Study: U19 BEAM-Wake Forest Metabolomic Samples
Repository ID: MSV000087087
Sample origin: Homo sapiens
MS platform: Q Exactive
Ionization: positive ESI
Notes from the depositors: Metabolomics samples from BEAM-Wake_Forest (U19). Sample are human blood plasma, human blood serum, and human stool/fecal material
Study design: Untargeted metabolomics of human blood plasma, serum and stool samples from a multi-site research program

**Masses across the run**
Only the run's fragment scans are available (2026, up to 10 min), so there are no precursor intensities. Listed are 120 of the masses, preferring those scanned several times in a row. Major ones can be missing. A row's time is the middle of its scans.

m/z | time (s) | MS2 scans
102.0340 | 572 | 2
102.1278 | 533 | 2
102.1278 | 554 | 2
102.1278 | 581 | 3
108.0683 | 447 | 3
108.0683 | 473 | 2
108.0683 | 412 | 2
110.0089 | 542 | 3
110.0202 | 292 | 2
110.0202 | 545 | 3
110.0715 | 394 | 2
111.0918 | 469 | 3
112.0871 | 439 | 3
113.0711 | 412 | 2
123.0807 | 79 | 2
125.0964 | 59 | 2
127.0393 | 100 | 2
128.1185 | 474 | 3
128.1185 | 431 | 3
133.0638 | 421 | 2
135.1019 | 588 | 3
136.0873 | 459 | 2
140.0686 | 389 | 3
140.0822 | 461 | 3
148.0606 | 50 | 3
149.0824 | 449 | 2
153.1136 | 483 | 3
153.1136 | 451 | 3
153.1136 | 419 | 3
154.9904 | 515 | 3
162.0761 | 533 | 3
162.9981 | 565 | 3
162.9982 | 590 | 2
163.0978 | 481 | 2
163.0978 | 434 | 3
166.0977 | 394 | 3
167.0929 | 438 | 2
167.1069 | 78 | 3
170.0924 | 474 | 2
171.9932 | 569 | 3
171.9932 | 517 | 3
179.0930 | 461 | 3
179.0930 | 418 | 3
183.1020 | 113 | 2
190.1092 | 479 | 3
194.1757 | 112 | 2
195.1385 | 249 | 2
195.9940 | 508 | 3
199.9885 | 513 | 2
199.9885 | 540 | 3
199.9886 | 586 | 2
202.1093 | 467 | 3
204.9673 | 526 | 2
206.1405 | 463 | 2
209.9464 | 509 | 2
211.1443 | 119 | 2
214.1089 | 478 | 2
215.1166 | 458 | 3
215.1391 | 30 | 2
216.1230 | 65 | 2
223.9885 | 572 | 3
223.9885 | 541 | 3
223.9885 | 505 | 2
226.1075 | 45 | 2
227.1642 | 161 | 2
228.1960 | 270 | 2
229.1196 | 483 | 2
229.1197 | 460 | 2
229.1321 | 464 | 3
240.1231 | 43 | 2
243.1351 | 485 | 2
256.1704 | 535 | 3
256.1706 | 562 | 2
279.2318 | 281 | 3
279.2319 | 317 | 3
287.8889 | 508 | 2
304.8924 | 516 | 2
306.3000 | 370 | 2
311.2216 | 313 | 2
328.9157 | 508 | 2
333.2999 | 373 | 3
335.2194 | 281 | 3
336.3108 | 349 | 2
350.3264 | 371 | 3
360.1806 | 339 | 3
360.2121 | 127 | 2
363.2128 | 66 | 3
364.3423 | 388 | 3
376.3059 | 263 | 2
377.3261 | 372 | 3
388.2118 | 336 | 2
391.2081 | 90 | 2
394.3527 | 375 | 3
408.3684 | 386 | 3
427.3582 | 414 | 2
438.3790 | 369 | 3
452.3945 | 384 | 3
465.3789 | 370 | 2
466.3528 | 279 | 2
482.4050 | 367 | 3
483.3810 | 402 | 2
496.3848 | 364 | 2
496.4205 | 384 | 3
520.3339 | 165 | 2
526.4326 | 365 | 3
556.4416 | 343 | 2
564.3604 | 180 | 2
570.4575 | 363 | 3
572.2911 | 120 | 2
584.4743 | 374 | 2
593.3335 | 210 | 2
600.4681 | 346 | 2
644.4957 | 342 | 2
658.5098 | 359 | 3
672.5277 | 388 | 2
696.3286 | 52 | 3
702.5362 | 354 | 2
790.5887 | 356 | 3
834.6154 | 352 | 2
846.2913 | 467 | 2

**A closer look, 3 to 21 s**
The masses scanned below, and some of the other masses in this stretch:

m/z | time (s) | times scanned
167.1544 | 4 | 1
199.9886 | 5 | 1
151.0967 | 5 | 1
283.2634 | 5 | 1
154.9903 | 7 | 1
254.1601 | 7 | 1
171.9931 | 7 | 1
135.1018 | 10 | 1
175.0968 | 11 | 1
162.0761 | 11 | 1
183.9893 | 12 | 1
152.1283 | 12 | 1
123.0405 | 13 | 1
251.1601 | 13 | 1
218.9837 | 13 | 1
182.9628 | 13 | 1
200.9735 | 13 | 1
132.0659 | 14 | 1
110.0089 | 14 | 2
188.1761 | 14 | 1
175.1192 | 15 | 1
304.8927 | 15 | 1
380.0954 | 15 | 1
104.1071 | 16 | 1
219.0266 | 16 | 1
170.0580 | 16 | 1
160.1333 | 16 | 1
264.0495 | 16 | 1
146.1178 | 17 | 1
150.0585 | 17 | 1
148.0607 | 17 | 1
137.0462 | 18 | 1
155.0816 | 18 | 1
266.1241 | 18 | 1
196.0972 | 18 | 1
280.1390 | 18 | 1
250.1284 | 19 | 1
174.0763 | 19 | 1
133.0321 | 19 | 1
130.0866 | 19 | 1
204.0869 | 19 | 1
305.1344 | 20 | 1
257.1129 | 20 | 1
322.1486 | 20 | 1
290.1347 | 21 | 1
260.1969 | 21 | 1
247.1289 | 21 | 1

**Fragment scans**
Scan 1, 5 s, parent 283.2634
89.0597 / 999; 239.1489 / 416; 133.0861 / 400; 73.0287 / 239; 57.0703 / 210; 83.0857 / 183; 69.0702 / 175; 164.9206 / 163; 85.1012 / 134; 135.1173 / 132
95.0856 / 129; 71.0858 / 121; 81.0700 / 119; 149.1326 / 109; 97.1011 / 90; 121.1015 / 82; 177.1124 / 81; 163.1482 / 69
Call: Ion formula C18H35O2+; adduct and structure open. (p = 1.00).
Peak formulas, by exact mass: 57.0703 C4H9+; 69.0702 C5H9+; 71.0858 C5H11+; 73.0287 C3H5O2+; 81.0700 C6H9+; 83.0857 C6H11+; 85.1012 C6H13+; 95.0856 C7H11+; 97.1011 C7H13+; 121.1015 C9H13+; 135.1173 C10H15+; 149.1326 C11H17+

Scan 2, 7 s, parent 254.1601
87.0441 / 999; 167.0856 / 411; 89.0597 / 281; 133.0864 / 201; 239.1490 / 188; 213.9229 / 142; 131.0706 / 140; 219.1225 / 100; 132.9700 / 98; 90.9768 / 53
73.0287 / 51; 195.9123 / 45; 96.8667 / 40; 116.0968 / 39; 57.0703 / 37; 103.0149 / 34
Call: Likely formula C10H20O6 ([M+NH4]+, ion C10H24NO6+). (p = 0.99).
Peak formulas, by exact mass: 73.0287 C3H5O2+; 87.0441 C4H7O2+; 89.0597 C4H9O2+; 131.0706 C6H11O3+; 133.0864 C6H13O3+; 219.1225 C10H19O5+

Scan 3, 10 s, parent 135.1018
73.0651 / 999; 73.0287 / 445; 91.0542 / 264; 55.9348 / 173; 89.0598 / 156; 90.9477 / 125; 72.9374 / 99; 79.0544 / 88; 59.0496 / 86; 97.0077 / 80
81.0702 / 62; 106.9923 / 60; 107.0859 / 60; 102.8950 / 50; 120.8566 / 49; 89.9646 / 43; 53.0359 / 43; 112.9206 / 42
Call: Likely formula C6H14O3 ([M+H]+, ion C6H15O3+). (p = 0.94). Likely class: Organooxygen compounds.
Peak formulas, by exact mass: 59.0496 C3H7O+; 73.0287 C3H5O2+; 73.0651 C4H9O+; 81.0702 C6H9+; 89.0598 C4H9O2+

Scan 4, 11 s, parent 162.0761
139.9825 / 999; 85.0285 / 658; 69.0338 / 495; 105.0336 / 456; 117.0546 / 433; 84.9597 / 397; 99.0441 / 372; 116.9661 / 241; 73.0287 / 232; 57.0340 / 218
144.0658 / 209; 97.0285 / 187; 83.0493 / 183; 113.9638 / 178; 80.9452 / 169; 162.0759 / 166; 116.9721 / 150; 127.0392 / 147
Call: Neutral losses: H2O to 144.0658, H2O + NH3 to 127.0392, CH3NO to 117.0546. Low-mass fragments fit 144.0658 C6H10NO3+, 117.0546 C5H9O3+, 99.0441 C5H7O2+, 85.0285 C4H5O2+, 83.0493 C5H7O+, 73.0287 C3H5O2+, 69.0338 C4H5O+, 57.0340 C3H5O+.

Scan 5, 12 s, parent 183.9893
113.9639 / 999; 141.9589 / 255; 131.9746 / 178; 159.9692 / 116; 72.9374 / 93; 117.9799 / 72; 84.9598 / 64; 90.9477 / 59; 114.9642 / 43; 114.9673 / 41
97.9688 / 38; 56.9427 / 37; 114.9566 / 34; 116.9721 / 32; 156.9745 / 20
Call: Likely inorganic or metal-containing ion. (p = 0.80)

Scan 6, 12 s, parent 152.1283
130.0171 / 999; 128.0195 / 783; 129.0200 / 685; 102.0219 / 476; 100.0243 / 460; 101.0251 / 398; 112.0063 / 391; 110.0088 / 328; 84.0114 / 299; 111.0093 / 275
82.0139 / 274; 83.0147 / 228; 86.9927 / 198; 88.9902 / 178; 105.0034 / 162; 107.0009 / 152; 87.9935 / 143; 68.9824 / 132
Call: Ion formula C6H18NO3+; adduct and structure open. A better scan would help confirm this. Much of the strong signal is not assigned to this ion.

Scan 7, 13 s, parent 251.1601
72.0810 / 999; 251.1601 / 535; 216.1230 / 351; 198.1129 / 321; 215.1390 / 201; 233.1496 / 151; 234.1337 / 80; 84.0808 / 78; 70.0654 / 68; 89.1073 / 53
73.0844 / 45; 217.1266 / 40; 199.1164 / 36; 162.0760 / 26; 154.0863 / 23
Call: Likely formula C10H22N2O5 ([M+H]+, ion C10H23N2O5+). (p = 1.00).
Possible structures for C10H22N2O5 [M+H]+ (probability): NCCCCNCC(=O)C(O)C(O)C(O)CO (in silico), p=0.05; NCCCCNC1C(O)OC(CO)C(O)C1O (in silico), p=0.04; NCCCCNCC1(O)OC(CO)C(O)C1O (in silico), p=0.04; NCCCCNC(C=O)C(O)C(O)C(O)CO (in silico), p=0.03; not listed, p=0.84
Peak formulas, by exact mass: 70.0654 C4H8N+; 72.0810 C4H10N+; 84.0808 C5H10N+; 89.1073 C4H13N2+; 198.1129 C10H16NO3+; 215.1390 C10H19N2O3+; 216.1230 C10H18NO4+; 233.1496 C10H21N2O4+; 234.1337 C10H20NO5+; 251.1601 C10H23N2O5+ precursor

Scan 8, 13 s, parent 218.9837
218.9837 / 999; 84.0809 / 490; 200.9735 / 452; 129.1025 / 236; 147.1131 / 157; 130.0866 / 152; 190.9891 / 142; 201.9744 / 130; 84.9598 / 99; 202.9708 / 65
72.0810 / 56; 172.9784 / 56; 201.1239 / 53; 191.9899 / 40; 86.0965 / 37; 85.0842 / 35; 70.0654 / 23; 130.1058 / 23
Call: Tentative composition C7H4N2NaO3S+. This spectrum alone may not be enough to confirm it.

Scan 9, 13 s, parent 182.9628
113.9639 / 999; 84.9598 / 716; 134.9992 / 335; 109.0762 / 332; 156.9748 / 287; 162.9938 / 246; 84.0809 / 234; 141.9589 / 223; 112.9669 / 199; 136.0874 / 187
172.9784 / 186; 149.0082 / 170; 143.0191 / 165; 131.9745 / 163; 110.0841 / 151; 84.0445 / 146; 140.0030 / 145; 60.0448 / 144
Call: Unknown.

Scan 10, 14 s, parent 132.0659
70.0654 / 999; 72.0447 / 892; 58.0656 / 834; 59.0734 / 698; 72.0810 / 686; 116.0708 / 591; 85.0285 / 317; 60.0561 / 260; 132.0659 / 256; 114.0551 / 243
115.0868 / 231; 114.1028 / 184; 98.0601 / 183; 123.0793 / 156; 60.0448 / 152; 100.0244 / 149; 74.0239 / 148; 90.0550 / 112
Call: Ion formula C5H10NO3+; adduct and structure open. (p = 0.97).
Peak formulas, by exact mass: 58.0656 C3H8N+; 60.0448 C2H6NO+; 70.0654 C4H8N+; 72.0447 C3H6NO+; 74.0239 C2H4NO2+; 85.0285 C4H5O2+; 90.0550 C3H8NO2+; 114.0551 C5H8NO2+; 132.0659 C5H10NO3+ precursor

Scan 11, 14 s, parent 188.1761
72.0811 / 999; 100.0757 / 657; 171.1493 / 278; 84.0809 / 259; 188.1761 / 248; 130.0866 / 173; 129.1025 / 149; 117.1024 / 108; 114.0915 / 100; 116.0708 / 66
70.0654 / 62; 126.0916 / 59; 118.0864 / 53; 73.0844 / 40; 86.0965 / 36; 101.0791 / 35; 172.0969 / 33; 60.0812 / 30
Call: N1-Acetylspermidine, C9H21N3O, [M+H]+, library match (level 2). SMILES CC(=O)NCCCNCCCCN.
Peak formulas, by exact mass: 60.0812 C3H10N+; 70.0654 C4H8N+; 72.0811 C4H10N+ (*CCCCN); 84.0809 C5H10N+; 86.0965 C5H12N+; 100.0757 C5H10NO+ (*CCCNC(C)=O); 114.0915 C6H12NO+; 117.1024 C5H13N2O+ (*NCCCNC(C)=O); 129.1025 C6H13N2O+ (*CNCCCNC(C)=O); 171.1493 C9H19N2O+; 188.1761 C9H22N3O+ precursor

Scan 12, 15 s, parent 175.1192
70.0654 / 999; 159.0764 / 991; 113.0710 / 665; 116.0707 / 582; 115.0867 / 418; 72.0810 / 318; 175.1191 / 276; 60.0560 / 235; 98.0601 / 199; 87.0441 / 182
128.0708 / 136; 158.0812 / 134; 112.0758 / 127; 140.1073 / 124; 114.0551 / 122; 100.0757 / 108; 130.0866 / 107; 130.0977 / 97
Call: [M+H]+ of C6H14N4O2, probably Arginine, NC(N)=NCCCC(N)C(=O)O. (p = 0.87). Likely class: Carboxylic acids and derivatives.
Possible structures for C6H14N4O2 [M+H]+ (probability): Arginine, NC(N)=NCCCC(N)C(=O)O, p=0.87; not listed, p=0.13
Peak formulas, by exact mass: 70.0654 C4H8N+; 72.0810 C4H10N+; 87.0441 C4H7O2+; 98.0601 C5H8NO+; 100.0757 C5H10NO+; 113.0710 C5H9N2O+; 114.0551 C5H8NO2+; 115.0867 C5H11N2O+; 116.0707 C5H10NO2+ (*CCCC(N)C(=O)O); 130.0977 C5H12N3O+; 175.1191 C6H15N4O2+ precursor

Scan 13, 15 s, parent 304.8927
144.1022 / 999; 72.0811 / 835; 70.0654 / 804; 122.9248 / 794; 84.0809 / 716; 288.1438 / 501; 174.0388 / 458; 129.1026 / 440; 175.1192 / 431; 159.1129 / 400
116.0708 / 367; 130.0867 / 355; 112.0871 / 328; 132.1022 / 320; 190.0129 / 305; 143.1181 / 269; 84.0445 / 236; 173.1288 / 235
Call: Likely inorganic or metal-containing ion. A better scan would help confirm this. (p = 0.78)

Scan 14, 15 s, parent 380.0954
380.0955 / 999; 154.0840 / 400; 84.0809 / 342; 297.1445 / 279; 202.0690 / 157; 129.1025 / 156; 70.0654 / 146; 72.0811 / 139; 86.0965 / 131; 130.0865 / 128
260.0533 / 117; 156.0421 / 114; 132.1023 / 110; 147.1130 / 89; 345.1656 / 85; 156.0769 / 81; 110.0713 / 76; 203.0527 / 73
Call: Low-mass fragments fit 156.0769 C6H10N3O2+, 147.1130 C6H15N2O2+, 132.1023 C6H14NO2+, 130.0865 C6H12NO2+, 129.1025 C6H13N2O+, 110.0713 C5H8N3+, 86.0965 C5H12N+, 84.0809 C5H10N+, 72.0811 C4H10N+, 70.0654 C4H8N+. Possible markers: 110.0713 (histidine immonium), 86.0965 (leucine or isoleucine immonium), 84.0809 (lysine or pipecolate immonium).

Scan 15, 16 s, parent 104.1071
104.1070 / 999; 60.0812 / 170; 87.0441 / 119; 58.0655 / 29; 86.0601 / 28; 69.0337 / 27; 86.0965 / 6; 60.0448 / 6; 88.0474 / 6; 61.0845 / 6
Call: Choline, C[N+](C)(C)CCO; C5H14NO, [M]+. No standard was run. (p = 0.95).
Possible structures for C5H14NO [M]+ (probability): Choline, C[N+](C)(C)CCO, p=0.95; not listed, p=0.05
Peak formulas, by exact mass: 58.0655 C3H8N+ dimethyliminium; 60.0812 C3H10N+ protonated trimethylamine; 104.1070 C5H14NO+ precursor

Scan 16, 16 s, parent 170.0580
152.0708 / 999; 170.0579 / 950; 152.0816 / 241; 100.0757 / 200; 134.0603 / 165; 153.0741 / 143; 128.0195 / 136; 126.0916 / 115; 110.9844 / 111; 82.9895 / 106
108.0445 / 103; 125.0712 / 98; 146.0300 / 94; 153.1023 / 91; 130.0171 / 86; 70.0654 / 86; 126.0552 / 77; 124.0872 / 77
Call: Tentative composition C6H13KNO2+. This ion alone may not settle the call.

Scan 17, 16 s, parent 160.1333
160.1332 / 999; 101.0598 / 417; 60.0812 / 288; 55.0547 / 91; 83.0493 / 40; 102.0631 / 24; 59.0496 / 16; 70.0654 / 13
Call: Ion formula C8H18NO2+; adduct and structure open. (p = 1.00).
Peak formulas, by exact mass: 55.0547 C4H7+; 60.0812 C3H10N+; 83.0493 C5H7O+; 101.0598 C5H9O2+; 160.1332 C8H18NO2+ precursor

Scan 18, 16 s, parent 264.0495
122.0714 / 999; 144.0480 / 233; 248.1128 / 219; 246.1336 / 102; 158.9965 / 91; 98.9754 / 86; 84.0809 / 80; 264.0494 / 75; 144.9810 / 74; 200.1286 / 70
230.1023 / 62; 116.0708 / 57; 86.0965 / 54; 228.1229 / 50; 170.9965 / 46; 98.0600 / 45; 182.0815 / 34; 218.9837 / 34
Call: No confident match or formula.

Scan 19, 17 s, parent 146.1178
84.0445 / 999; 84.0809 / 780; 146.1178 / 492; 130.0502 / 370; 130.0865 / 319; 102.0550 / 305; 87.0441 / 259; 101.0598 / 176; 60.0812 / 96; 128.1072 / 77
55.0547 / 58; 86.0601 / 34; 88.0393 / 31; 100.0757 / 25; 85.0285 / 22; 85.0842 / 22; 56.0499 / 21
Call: Ion formula C7H16NO2+; adduct and structure open. (p = 1.00).
Peak formulas, by exact mass: 55.0547 C4H7+; 60.0812 C3H10N+; 84.0445 C4H6NO+; 84.0809 C5H10N+; 87.0441 C4H7O2+; 101.0598 C5H9O2+; 102.0550 C4H8NO2+; 128.1072 C7H14NO+; 130.0865 C6H12NO2+; 146.1178 C7H16NO2+ precursor

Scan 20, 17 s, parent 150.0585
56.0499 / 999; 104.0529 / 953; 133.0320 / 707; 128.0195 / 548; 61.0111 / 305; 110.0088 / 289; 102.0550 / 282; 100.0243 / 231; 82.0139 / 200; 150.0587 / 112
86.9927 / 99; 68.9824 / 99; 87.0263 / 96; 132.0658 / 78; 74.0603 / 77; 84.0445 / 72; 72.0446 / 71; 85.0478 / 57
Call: Tentative: Methionine (C5H11NO2S, [M+H]+), CSCCC(N)C(=O)O, or a close isomer.
Peak formulas, by exact mass: 56.0499 C3H6N+; 61.0111 C2H5S+; 74.0603 C3H8NO+; 84.0445 C4H6NO+; 87.0263 C4H7S+; 102.0550 C4H8NO2+; 104.0529 C4H10NS+; 133.0320 C5H9O2S+; 150.0587 C5H12NO2S+ precursor

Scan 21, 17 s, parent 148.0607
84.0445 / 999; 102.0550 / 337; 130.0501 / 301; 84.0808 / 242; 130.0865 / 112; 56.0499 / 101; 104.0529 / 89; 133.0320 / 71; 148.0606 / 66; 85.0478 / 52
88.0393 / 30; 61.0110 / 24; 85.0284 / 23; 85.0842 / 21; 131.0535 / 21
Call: glutamic acid, C5H9NO4, [M+H]+, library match (level 2). SMILES NC(CCC(=O)O)C(=O)O.
Peak formulas, by exact mass: 56.0499 C3H6N+; 84.0445 C4H6NO+; 85.0284 C4H5O2+; 102.0550 C4H8NO2+; 130.0501 C5H8NO3+; 148.0606 C5H10NO4+ precursor

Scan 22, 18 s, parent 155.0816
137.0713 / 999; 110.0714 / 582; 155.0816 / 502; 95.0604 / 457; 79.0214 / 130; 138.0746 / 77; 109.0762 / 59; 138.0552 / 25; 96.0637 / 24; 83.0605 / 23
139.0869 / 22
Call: Likely formula C7H10N2O2 ([M+H]+, ion C7H11N2O2+). (p = 0.99).
Possible structures for C7H10N2O2 [M+H]+ (probability): 3-(1-methylimidazol-4-yl)propanoic acid, Cn1cnc(CCC(=O)O)c1, p=0.13; not listed, p=0.87
Peak formulas, by exact mass: 95.0604 C5H7N2+; 109.0762 C6H9N2+; 137.0713 C7H9N2O+; 155.0816 C7H11N2O2+ precursor

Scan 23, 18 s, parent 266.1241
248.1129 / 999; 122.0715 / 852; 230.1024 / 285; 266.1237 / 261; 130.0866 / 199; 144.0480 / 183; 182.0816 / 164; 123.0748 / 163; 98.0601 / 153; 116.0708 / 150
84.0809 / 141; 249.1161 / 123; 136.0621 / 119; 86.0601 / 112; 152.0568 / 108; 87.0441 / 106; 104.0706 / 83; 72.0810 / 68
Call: Tentatively 1-[(3-carboxypropyl)amino]-1-deoxy-fructofuranose, O=C(O)CCCNCC1(O)OC(CO)C(O)C1O or a related isomer (C10H19NO7, [M+H]+). (p = 0.51).
Possible structures for C10H19NO7 [M+H]+ (probability): 1-[(3-carboxypropyl)amino]-1-deoxy-fructofuranose, O=C(O)CCCNCC1(O)OC(CO)C(O)C1O, p=0.37; O=C(O)CCCNCC1(O)OCC(O)C(O)C1O, p=0.03; not listed, p=0.60
Peak formulas, by exact mass: 72.0810 C4H10N+; 84.0809 C5H10N+; 86.0601 C4H8NO+; 87.0441 C4H7O2+; 98.0601 C5H8NO+; 104.0706 C4H10NO2+; 116.0708 C5H10NO2+; 130.0866 C6H12NO2+; 182.0816 C9H12NO3+; 230.1024 C10H16NO5+; 248.1129 C10H18NO6+; 266.1237 C10H20NO7+ precursor

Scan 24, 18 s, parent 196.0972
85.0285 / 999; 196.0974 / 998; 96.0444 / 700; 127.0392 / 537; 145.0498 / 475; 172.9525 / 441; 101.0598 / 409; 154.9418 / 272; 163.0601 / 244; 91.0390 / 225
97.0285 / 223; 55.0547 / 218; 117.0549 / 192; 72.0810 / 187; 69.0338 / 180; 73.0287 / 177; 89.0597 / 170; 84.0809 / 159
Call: Candidate ion formulas, none certain: C10H14NO3+, score 0.81. Top candidate: [M+H]+ of C10H13NO3. Assuming C10H14NO3+: fragment formulas: 127.0392 C6H7O3+, 117.0549 C5H9O3+, 101.0598 C5H9O2+, 97.0285 C5H5O2+, 96.0444 C5H6NO+, 91.0390 C3H7O3+, 89.0597 C4H9O2+, 85.0285 C4H5O2+, 84.0809 C5H10N+, 73.0287 C3H5O2+, 72.0810 C4H10N+, 69.0338 C4H5O+, 55.0547 C4H7+.

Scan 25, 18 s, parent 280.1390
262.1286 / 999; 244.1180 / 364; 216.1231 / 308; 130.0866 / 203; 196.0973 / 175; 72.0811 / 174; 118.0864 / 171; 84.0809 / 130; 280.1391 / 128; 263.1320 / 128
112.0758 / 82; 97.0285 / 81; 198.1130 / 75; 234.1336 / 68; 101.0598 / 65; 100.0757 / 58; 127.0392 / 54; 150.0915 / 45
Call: Likely formula C11H21NO7 ([M+H]+, ion C11H22NO7+). (p = 0.99). Likely class: Carboxylic acids and derivatives.
Possible structures for C11H21NO7 [M+H]+ (probability): N-(1-Deoxy-1-fructosyl)valine, CC(C)C(NCC1(O)OC(CO)C(O)C1O)C(=O)O, p=0.16; CC(C)C(NCC(=O)C(O)C(O)C(O)CO)C(=O)O, p=0.08; N-(1-deoxy-fructopyranos-1-yl)-valine betaine, CC(C)C(NCC1(O)OCC(O)C(O)C1O)C(=O)O, p=0.07; not listed, p=0.69
Peak formulas, by exact mass: 72.0811 C4H10N+; 84.0809 C5H10N+; 97.0285 C5H5O2+; 100.0757 C5H10NO+; 101.0598 C5H9O2+; 112.0758 C6H10NO+; 118.0864 C5H12NO2+; 127.0392 C6H7O3+; 130.0866 C6H12NO2+; 150.0915 C9H12NO+; 196.0973 C10H14NO3+; 198.1130 C10H16NO3+; 216.1231 C10H18NO4+; 234.1336 C10H20NO5+; 244.1180 C11H18NO5+; 262.1286 C11H20NO6+; 280.1391 C11H22NO7+ precursor

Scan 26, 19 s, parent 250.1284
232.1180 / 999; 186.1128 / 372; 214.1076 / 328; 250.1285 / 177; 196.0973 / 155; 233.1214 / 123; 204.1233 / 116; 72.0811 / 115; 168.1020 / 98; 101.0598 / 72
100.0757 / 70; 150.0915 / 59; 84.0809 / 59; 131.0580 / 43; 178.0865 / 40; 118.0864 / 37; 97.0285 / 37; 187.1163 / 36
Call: Likely formula C10H19NO6 ([M+H]+, ion C10H20NO6+). (p = 0.93).
Possible structures for C10H19NO6 [M+H]+ (probability): CC(C)C(NCC1(O)OCC(O)C1O)C(=O)O (in silico), p=0.12; CC(C)C(NCC(=O)C(O)C(O)CO)C(=O)O, p=0.08; not listed, p=0.80
Peak formulas, by exact mass: 72.0811 C4H10N+; 84.0809 C5H10N+; 100.0757 C5H10NO+; 101.0598 C5H9O2+; 150.0915 C9H12NO+; 168.1020 C9H14NO2+; 178.0865 C10H12NO2+; 186.1128 C9H16NO3+; 196.0973 C10H14NO3+; 204.1233 C9H18NO4+; 214.1076 C10H16NO4+; 232.1180 C10H18NO5+; 250.1285 C10H20NO6+ precursor

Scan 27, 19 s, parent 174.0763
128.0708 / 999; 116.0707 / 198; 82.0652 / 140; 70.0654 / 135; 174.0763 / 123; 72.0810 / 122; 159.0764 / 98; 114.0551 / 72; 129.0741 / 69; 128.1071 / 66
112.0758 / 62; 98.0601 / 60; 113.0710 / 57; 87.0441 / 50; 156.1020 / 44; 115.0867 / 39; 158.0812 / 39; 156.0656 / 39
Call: Likely formula C7H11NO4 ([M+H]+, ion C7H12NO4+). (p = 0.94). Likely class: Carboxylic acids and derivatives.
Possible structures for C7H11NO4 [M+H]+ (probability): 2,6-Piperidinedicarboxylic acid, O=C(O)C1CCCC(C(=O)O)N1, p=0.14; not listed, p=0.86
Peak formulas, by exact mass: 70.0654 C4H8N+; 72.0810 C4H10N+; 82.0652 C5H8N+; 87.0441 C4H7O2+; 98.0601 C5H8NO+; 112.0758 C6H10NO+; 114.0551 C5H8NO2+; 116.0707 C5H10NO2+; 128.0708 C6H10NO2+; 174.0763 C7H12NO4+ precursor

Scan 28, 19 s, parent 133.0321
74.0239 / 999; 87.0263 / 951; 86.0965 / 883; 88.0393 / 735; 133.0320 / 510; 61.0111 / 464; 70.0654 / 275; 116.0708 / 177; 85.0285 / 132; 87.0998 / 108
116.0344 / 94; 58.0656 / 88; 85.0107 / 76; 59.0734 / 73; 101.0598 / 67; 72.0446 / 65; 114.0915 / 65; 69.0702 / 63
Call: Elutes with scan 20, and the two masses fit one molecule, C5H11NO2S, as [M+H]+ there and [M+H-NH3]+ here. Without that clue: Neutral losses: CH2O2 to 87.0263, CH4S to 85.0285. Low-mass fragments fit 101.0598 C5H9O2+, 85.0285 C4H5O2+, 72.0446 C3H6NO+, 69.0702 C5H9+.

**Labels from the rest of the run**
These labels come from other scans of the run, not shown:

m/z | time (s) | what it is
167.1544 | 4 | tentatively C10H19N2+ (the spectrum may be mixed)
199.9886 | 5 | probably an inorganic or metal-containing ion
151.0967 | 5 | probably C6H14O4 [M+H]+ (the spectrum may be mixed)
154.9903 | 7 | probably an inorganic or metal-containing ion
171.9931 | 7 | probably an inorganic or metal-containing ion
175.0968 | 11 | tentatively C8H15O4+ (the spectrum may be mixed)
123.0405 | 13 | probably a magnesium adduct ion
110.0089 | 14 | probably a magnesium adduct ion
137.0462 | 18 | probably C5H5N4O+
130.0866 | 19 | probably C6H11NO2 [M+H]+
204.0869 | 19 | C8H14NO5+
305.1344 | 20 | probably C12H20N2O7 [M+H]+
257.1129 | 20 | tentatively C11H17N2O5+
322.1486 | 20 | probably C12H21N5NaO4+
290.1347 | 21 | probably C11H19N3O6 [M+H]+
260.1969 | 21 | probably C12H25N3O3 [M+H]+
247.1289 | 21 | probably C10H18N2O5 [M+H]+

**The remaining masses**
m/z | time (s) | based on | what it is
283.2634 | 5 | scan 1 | C18H35O2+
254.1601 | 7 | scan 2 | probably C10H20O6 [M+NH4]+
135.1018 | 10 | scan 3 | probably C6H14O3 [M+H]+
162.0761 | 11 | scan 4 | not assigned
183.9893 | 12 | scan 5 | probably an inorganic or metal-containing ion
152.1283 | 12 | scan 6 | probably C6H18NO3+ (the spectrum may be mixed)
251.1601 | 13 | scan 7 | probably C10H22N2O5 [M+H]+
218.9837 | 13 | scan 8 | tentatively C7H4N2NaO3S+
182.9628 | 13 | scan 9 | not assigned
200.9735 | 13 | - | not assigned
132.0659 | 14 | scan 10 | C5H10NO3+
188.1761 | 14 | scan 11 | putatively N1-Acetylspermidine, C9H21N3O [M+H]+
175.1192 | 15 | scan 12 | likely Arginine, C6H14N4O2 [M+H]+
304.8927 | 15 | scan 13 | probably an inorganic or metal-containing ion
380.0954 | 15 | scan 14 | not assigned
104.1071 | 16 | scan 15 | Choline, C5H14NO [M]+
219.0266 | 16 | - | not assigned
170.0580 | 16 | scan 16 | tentatively C6H13KNO2+
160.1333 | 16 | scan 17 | C8H18NO2+
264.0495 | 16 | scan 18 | not assigned
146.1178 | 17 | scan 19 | C7H16NO2+
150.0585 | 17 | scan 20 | tentatively Methionine or an isomer, C5H11NO2S [M+H]+
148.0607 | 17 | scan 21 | putatively glutamic acid, C5H9NO4 [M+H]+
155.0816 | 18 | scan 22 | probably C7H10N2O2 [M+H]+
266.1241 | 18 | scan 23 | tentatively 1-[(3-carboxypropyl)amino]-1-deoxy-fructofuranose or an isomer, C10H19NO7 [M+H]+
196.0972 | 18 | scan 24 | not assigned
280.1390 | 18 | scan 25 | probably C11H21NO7 [M+H]+
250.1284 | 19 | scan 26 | probably C10H19NO6 [M+H]+
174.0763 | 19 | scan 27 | probably C7H11NO4 [M+H]+
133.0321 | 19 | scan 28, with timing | probably [M+H-NH3]+ of the molecule that gives 150.0585 (tentatively Methionine or an isomer)

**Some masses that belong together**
- At 17 s, 2 masses probably come from one molecule, tentatively Methionine or an isomer (C5H11NO2S): 150.0585 [M+H]+ and 133.0321 [M+H-NH3]+.